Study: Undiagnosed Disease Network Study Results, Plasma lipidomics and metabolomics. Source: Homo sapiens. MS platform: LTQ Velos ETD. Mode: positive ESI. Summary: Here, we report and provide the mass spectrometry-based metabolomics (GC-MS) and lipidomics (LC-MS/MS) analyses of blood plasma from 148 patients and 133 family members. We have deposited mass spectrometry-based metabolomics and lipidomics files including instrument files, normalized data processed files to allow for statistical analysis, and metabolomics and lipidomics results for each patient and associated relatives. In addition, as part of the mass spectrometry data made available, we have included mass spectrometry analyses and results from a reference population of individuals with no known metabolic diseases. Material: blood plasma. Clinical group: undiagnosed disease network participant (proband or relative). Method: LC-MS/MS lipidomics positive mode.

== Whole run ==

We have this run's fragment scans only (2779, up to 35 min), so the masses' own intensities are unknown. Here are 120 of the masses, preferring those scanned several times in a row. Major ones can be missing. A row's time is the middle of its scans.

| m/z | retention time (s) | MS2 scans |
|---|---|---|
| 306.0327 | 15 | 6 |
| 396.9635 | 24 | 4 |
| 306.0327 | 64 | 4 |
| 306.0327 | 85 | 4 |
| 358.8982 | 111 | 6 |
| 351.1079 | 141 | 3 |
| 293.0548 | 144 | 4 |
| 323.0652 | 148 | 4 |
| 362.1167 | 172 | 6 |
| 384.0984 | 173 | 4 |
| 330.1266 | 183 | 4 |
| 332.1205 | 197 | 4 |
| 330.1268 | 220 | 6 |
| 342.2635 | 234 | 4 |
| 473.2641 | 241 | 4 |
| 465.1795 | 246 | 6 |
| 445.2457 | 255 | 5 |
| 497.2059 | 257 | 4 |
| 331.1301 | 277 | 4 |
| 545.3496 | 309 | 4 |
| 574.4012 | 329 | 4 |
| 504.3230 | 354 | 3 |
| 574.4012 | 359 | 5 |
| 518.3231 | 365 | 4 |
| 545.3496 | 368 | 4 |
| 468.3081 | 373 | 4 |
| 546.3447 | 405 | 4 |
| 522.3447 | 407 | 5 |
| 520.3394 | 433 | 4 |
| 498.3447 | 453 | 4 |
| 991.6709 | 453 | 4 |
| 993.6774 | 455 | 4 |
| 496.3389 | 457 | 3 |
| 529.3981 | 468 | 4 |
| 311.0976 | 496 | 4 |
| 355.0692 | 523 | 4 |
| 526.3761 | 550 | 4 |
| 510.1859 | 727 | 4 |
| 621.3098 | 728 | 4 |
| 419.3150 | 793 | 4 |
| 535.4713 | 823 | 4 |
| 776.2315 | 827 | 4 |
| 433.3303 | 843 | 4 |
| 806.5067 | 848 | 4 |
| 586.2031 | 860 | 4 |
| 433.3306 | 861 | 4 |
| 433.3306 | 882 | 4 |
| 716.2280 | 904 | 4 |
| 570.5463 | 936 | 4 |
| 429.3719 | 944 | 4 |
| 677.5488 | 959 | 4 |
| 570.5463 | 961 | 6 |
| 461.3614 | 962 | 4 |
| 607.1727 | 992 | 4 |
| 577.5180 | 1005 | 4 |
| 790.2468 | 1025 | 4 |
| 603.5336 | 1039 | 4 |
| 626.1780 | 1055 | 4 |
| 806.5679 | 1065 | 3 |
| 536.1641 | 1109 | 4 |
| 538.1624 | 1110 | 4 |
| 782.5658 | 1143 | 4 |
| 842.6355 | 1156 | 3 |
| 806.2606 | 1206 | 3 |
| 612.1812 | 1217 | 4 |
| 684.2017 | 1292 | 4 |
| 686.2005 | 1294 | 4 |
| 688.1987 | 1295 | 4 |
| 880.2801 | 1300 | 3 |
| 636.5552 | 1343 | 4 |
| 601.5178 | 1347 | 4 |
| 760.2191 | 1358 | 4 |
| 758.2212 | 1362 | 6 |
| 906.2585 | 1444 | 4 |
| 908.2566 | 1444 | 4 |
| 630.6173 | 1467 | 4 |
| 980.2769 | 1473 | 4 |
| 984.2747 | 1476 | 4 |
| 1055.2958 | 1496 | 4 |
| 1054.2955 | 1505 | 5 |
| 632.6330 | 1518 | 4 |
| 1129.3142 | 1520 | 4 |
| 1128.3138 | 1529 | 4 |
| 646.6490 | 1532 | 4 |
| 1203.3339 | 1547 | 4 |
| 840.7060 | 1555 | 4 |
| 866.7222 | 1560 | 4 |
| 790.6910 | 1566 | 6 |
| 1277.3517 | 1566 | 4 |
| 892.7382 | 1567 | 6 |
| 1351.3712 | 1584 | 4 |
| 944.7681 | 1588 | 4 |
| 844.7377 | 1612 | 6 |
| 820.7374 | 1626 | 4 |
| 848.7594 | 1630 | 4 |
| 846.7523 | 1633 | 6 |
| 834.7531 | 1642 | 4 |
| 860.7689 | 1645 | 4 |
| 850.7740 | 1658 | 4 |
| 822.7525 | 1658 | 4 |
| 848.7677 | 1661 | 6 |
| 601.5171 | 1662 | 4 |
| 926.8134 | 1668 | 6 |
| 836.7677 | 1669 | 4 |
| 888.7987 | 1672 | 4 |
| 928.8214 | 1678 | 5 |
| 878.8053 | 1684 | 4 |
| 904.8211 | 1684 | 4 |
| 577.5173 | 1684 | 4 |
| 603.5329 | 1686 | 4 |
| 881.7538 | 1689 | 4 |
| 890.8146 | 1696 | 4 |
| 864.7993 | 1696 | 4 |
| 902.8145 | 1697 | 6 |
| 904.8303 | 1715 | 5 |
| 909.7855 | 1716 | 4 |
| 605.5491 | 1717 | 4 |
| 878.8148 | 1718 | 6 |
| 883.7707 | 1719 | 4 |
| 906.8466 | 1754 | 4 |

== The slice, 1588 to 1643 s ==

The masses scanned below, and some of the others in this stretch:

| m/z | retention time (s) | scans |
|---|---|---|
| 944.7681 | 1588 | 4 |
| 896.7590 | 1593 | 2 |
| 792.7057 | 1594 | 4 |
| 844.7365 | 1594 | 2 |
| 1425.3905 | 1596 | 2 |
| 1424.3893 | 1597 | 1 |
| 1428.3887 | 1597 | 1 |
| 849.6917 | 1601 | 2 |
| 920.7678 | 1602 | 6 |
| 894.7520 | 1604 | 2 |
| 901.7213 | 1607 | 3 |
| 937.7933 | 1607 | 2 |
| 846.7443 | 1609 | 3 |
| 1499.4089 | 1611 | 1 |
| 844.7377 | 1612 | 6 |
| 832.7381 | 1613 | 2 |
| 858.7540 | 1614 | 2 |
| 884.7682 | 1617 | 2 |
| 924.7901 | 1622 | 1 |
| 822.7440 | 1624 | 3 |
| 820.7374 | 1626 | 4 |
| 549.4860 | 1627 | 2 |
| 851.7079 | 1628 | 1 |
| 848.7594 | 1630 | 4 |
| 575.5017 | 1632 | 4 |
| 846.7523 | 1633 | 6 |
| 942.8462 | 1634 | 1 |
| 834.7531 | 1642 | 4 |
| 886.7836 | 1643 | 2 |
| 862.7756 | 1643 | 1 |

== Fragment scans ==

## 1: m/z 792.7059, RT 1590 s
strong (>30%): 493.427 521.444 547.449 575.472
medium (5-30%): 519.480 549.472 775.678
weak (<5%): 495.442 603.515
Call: Composition C49H94NO6+; not identified further.
Annotated peaks:
- 775.678 = C49H91O6+ (NH3 lost)
- 521.444 = C32H59NO4+•
- 493.427 = C31H57O4+

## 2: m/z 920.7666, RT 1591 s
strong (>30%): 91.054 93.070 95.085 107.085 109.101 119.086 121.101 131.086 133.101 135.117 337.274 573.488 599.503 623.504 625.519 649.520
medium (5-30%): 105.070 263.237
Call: triacylglycerol; TG 56:8; C59H98O6; [M+NH4]+.
Annotated peaks:
- 649.520 = C43H69O4+
- 625.519 = C41H69O4+
- 623.504 = C41H67O4+
- 599.503 = C39H67O4+
- 573.488 = C37H65O4+
- 337.274 = C21H37O3+
- 263.237 = C18H31O+
- 135.117 = C10H15+
- 133.101 = C10H13+
- 131.086 = C10H11+
- 121.101 = C9H13+
- 119.086 = C9H11+
- 109.101 = C8H13+
- 107.085 = C8H11+
- 105.070 = C8H9+
- 95.085 = C7H11+
- 93.070 = C7H9+
- 91.054 = C7H7+

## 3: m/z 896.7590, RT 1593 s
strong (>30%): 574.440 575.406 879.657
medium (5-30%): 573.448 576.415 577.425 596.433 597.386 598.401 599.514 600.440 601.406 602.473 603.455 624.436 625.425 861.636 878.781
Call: Best ion formula, uncertain: C57H100NO6+. What was isolated is the M+2 isotope of that ion.

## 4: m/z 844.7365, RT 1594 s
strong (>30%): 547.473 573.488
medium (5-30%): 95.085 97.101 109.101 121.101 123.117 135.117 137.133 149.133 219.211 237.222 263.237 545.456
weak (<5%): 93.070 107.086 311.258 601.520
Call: [M+NH4]+ of TG 50:4, C53H94O6 (rule-based lipid annotation).
Annotated peaks:
- 601.520 = C39H69O4+
- 573.488 = C37H65O4+
- 547.473 = C35H63O4+
- 545.456 = C35H61O4+
- 311.258 = C19H35O3+
- 263.237 = C18H31O+
- 237.222 = C16H29O+
- 219.211 = C16H27+
- 149.133 = C11H17+
- 137.133 = C10H17+
- 135.117 = C10H15+
- 123.117 = C9H15+
- 121.101 = C9H13+
- 109.101 = C8H13+
- 97.101 = C7H13+
- 95.085 = C7H11+

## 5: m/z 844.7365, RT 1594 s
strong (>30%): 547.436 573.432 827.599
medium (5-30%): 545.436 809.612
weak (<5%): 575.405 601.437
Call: Best ion formula, uncertain: C53H98NO6+. Some main peaks are unassigned, so the spectrum may be mixed.

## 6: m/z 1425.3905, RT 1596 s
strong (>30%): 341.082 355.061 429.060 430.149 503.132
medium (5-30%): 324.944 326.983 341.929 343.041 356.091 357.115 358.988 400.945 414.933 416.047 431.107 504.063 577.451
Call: Likely siloxane background ion. A better scan would help confirm this.

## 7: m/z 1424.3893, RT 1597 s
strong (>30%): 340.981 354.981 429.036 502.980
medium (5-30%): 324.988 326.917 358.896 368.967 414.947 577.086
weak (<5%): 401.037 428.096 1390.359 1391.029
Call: Likely siloxane background ion. A better scan would help confirm this.

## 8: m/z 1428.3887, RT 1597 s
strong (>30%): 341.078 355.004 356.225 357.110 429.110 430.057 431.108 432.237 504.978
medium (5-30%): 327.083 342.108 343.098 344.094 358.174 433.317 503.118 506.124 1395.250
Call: Likely siloxane background ion. A better scan would help confirm this.

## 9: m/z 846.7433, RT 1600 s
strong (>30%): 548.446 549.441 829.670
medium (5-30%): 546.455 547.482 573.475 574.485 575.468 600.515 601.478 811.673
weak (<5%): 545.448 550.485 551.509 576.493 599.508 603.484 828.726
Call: Best ion formula, uncertain: C53H98NO6+. What was isolated is the M+2 isotope of that ion.

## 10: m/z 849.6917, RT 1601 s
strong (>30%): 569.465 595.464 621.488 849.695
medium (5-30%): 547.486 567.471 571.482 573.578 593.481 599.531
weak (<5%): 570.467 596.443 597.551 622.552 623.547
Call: Composition C53H94NaO6+; not identified further. A better scan would help confirm this.

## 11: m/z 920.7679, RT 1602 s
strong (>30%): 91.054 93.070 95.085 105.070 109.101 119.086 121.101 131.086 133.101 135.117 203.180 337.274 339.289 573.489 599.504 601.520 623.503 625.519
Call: [M+NH4]+ of TG 56:8, C59H98O6 (rule-based lipid annotation). Sum composition; the individual chains are not resolved.
Annotated peaks:
- 625.519 = C41H69O4+
- 623.503 = C41H67O4+
- 601.520 = C39H69O4+
- 599.504 = C39H67O4+
- 573.489 = C37H65O4+
- 339.289 = C21H39O3+
- 337.274 = C21H37O3+
- 203.180 = C15H23+
- 135.117 = C10H15+
- 133.101 = C10H13+
- 131.086 = C10H11+
- 121.101 = C9H13+
- 119.086 = C9H11+
- 109.101 = C8H13+
- 105.070 = C8H9+
- 95.085 = C7H11+
- 93.070 = C7H9+
- 91.054 = C7H7+

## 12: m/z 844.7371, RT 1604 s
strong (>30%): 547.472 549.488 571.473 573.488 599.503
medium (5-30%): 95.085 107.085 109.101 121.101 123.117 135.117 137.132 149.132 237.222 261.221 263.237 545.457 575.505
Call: [M+NH4]+ of TG 50:4, C53H94O6 (rule-based lipid annotation).
Annotated peaks:
- 599.503 = C39H67O4+
- 575.505 = C37H67O4+
- 573.488 = C37H65O4+
- 571.473 = C37H63O4+
- 549.488 = C35H65O4+
- 547.472 = C35H63O4+
- 545.457 = C35H61O4+
- 263.237 = C18H31O+
- 261.221 = C18H29O+
- 237.222 = C16H29O+
- 149.132 = C11H17+
- 137.132 = C10H17+
- 135.117 = C10H15+
- 123.117 = C9H15+
- 121.101 = C9H13+
- 109.101 = C8H13+
- 107.085 = C8H11+
- 95.085 = C7H11+

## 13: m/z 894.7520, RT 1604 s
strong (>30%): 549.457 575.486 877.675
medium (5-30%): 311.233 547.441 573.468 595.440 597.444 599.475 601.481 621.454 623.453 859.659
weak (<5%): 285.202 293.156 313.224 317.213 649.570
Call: Best ion formula, uncertain: C57H100NO6+.

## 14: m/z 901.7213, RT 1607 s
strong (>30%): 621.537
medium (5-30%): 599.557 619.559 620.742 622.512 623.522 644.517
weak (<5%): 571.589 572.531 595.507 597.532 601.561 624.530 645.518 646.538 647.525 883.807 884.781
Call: Best ion formula, uncertain: C57H98NaO6+.
Annotated peaks:
- 599.557 = C44H71+

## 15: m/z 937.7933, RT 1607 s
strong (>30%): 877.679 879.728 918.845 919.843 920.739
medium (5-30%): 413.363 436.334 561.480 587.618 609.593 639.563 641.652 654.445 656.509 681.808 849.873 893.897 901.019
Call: Best ion formula, uncertain: C59H105N2O6+. Another ion of the same compound would help confirm this.

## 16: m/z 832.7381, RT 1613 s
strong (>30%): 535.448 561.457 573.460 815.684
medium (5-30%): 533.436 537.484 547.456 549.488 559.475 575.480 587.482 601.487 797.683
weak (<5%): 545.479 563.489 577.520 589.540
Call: Composition C52H98NO6+; not identified further. A better scan would help confirm this. Some main peaks are unassigned, so the spectrum may be mixed.

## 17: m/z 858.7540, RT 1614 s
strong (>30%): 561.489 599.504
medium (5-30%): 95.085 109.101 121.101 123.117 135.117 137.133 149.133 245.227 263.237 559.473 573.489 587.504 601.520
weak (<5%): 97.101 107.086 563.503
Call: [M+NH4]+ of TG 51:4, C54H96O6 (rule-based lipid annotation). Only the total of carbons and double bonds is known.
Annotated peaks:
- 601.520 = C39H69O4+
- 599.504 = C39H67O4+
- 587.504 = C38H67O4+
- 573.489 = C37H65O4+
- 563.503 = C36H67O4+
- 561.489 = C36H65O4+
- 559.473 = C36H63O4+
- 263.237 = C18H31O+
- 245.227 = C18H29+
- 149.133 = C11H17+
- 137.133 = C10H17+
- 135.117 = C10H15+
- 123.117 = C9H15+
- 121.101 = C9H13+
- 109.101 = C8H13+
- 107.086 = C8H11+
- 97.101 = C7H13+
- 95.085 = C7H11+

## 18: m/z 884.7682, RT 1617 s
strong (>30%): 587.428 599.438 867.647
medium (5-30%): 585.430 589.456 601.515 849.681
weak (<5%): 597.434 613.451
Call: Best ion formula, uncertain: C56H102NO6+. Some main peaks are unassigned, so the spectrum may be mixed.

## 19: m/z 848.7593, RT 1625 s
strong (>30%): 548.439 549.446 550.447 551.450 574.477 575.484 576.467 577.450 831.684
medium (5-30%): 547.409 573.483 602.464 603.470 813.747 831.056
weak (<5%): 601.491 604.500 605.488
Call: Best ion formula, uncertain: C53H100NO6+. What was isolated is the M+2 isotope of that ion.

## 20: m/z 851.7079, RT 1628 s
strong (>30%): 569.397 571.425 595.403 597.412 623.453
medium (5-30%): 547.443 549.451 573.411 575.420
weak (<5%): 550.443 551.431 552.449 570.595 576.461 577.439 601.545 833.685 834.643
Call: Composition C53H96NaO6+; not identified further. A better scan would help confirm this. Some main peaks are unassigned, so the spectrum may be mixed.

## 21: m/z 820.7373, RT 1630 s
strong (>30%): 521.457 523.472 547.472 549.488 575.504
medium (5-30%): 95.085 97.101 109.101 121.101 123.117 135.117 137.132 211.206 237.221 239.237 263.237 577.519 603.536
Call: Lipid: TG 48:2 (C51H94O6, [M+NH4]+).
Annotated peaks:
- 603.536 = C39H71O4+
- 577.519 = C37H69O4+
- 575.504 = C37H67O4+
- 549.488 = C35H65O4+
- 547.472 = C35H63O4+
- 523.472 = C33H63O4+
- 521.457 = C33H61O4+
- 263.237 = C18H31O+
- 239.237 = C16H31O+
- 237.221 = C16H29O+
- 211.206 = C14H27O+
- 137.132 = C10H17+
- 135.117 = C10H15+
- 123.117 = C9H15+
- 121.101 = C9H13+
- 109.101 = C8H13+
- 97.101 = C7H13+
- 95.085 = C7H11+

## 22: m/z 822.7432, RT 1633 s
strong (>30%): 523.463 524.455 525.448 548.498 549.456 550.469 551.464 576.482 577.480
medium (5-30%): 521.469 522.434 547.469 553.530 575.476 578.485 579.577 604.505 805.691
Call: Best ion formula, uncertain: C51H98NO6+. What was isolated is the M+2 isotope of that ion.

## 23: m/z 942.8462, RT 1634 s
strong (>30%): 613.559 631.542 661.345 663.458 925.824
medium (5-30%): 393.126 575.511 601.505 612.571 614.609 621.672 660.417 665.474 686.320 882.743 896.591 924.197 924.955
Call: Composition C60H112NO6+; not identified further.

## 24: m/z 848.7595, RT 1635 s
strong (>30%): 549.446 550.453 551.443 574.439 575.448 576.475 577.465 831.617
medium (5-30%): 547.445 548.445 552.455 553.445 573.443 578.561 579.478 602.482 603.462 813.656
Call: Composition C53H100NO6+; not identified further. What was isolated is the M+2 isotope of that ion.

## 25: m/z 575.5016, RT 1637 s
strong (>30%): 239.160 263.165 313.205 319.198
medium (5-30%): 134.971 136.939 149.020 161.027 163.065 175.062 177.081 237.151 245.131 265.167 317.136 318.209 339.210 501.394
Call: Composition C37H67O4+; not identified further. A better scan would help confirm this. Some main peaks are unassigned, so the spectrum may be mixed.

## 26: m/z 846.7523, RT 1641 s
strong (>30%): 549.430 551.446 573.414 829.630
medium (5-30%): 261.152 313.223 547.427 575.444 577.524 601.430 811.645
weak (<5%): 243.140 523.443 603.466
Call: Composition C53H100NO6+; not identified further. A better scan would help confirm this. Some main peaks are unassigned, so the spectrum may be mixed.

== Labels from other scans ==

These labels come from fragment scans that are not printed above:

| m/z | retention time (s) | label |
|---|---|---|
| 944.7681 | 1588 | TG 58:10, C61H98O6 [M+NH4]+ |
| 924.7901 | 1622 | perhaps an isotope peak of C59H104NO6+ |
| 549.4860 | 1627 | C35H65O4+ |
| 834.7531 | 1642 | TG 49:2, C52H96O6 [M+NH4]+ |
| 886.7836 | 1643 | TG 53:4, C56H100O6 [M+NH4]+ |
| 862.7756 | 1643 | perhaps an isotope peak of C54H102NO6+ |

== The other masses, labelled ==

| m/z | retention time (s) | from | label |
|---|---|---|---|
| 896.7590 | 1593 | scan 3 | perhaps an isotope peak of C57H100NO6+ |
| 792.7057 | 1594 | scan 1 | C49H94NO6+ |
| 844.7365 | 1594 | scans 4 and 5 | TG 50:4, C53H94O6 [M+NH4]+ |
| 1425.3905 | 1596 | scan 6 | probably a siloxane background ion |
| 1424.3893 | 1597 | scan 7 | probably a siloxane background ion |
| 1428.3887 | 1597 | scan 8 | probably a siloxane background ion |
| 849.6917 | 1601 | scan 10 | probably C53H94NaO6+ |
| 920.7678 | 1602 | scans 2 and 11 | TG 56:8, C59H98O6 [M+NH4]+ |
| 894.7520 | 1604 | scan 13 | tentatively C57H100NO6+ |
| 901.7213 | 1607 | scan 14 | tentatively C57H98NaO6+ |
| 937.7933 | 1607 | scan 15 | tentatively C59H105N2O6+ |
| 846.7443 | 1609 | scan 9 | perhaps an isotope peak of C53H98NO6+ |
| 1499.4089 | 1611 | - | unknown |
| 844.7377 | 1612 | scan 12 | TG 50:4, C53H94O6 [M+NH4]+ |
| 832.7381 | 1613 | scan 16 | probably C52H98NO6+ (the spectrum may be mixed) |
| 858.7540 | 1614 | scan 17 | TG 51:4, C54H96O6 [M+NH4]+ |
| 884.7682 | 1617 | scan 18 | tentatively C56H102NO6+ (the spectrum may be mixed) |
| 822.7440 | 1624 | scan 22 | perhaps an isotope peak of C51H98NO6+ |
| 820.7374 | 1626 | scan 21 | TG 48:2, C51H94O6 [M+NH4]+ |
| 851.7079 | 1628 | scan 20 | probably C53H96NaO6+ (the spectrum may be mixed) |
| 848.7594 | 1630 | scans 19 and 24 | perhaps an isotope peak of C53H100NO6+ |
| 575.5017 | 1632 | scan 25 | probably C37H67O4+ (the spectrum may be mixed) |
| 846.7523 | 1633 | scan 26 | probably C53H100NO6+ (the spectrum may be mixed) |
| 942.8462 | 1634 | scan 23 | probably C60H112NO6+ |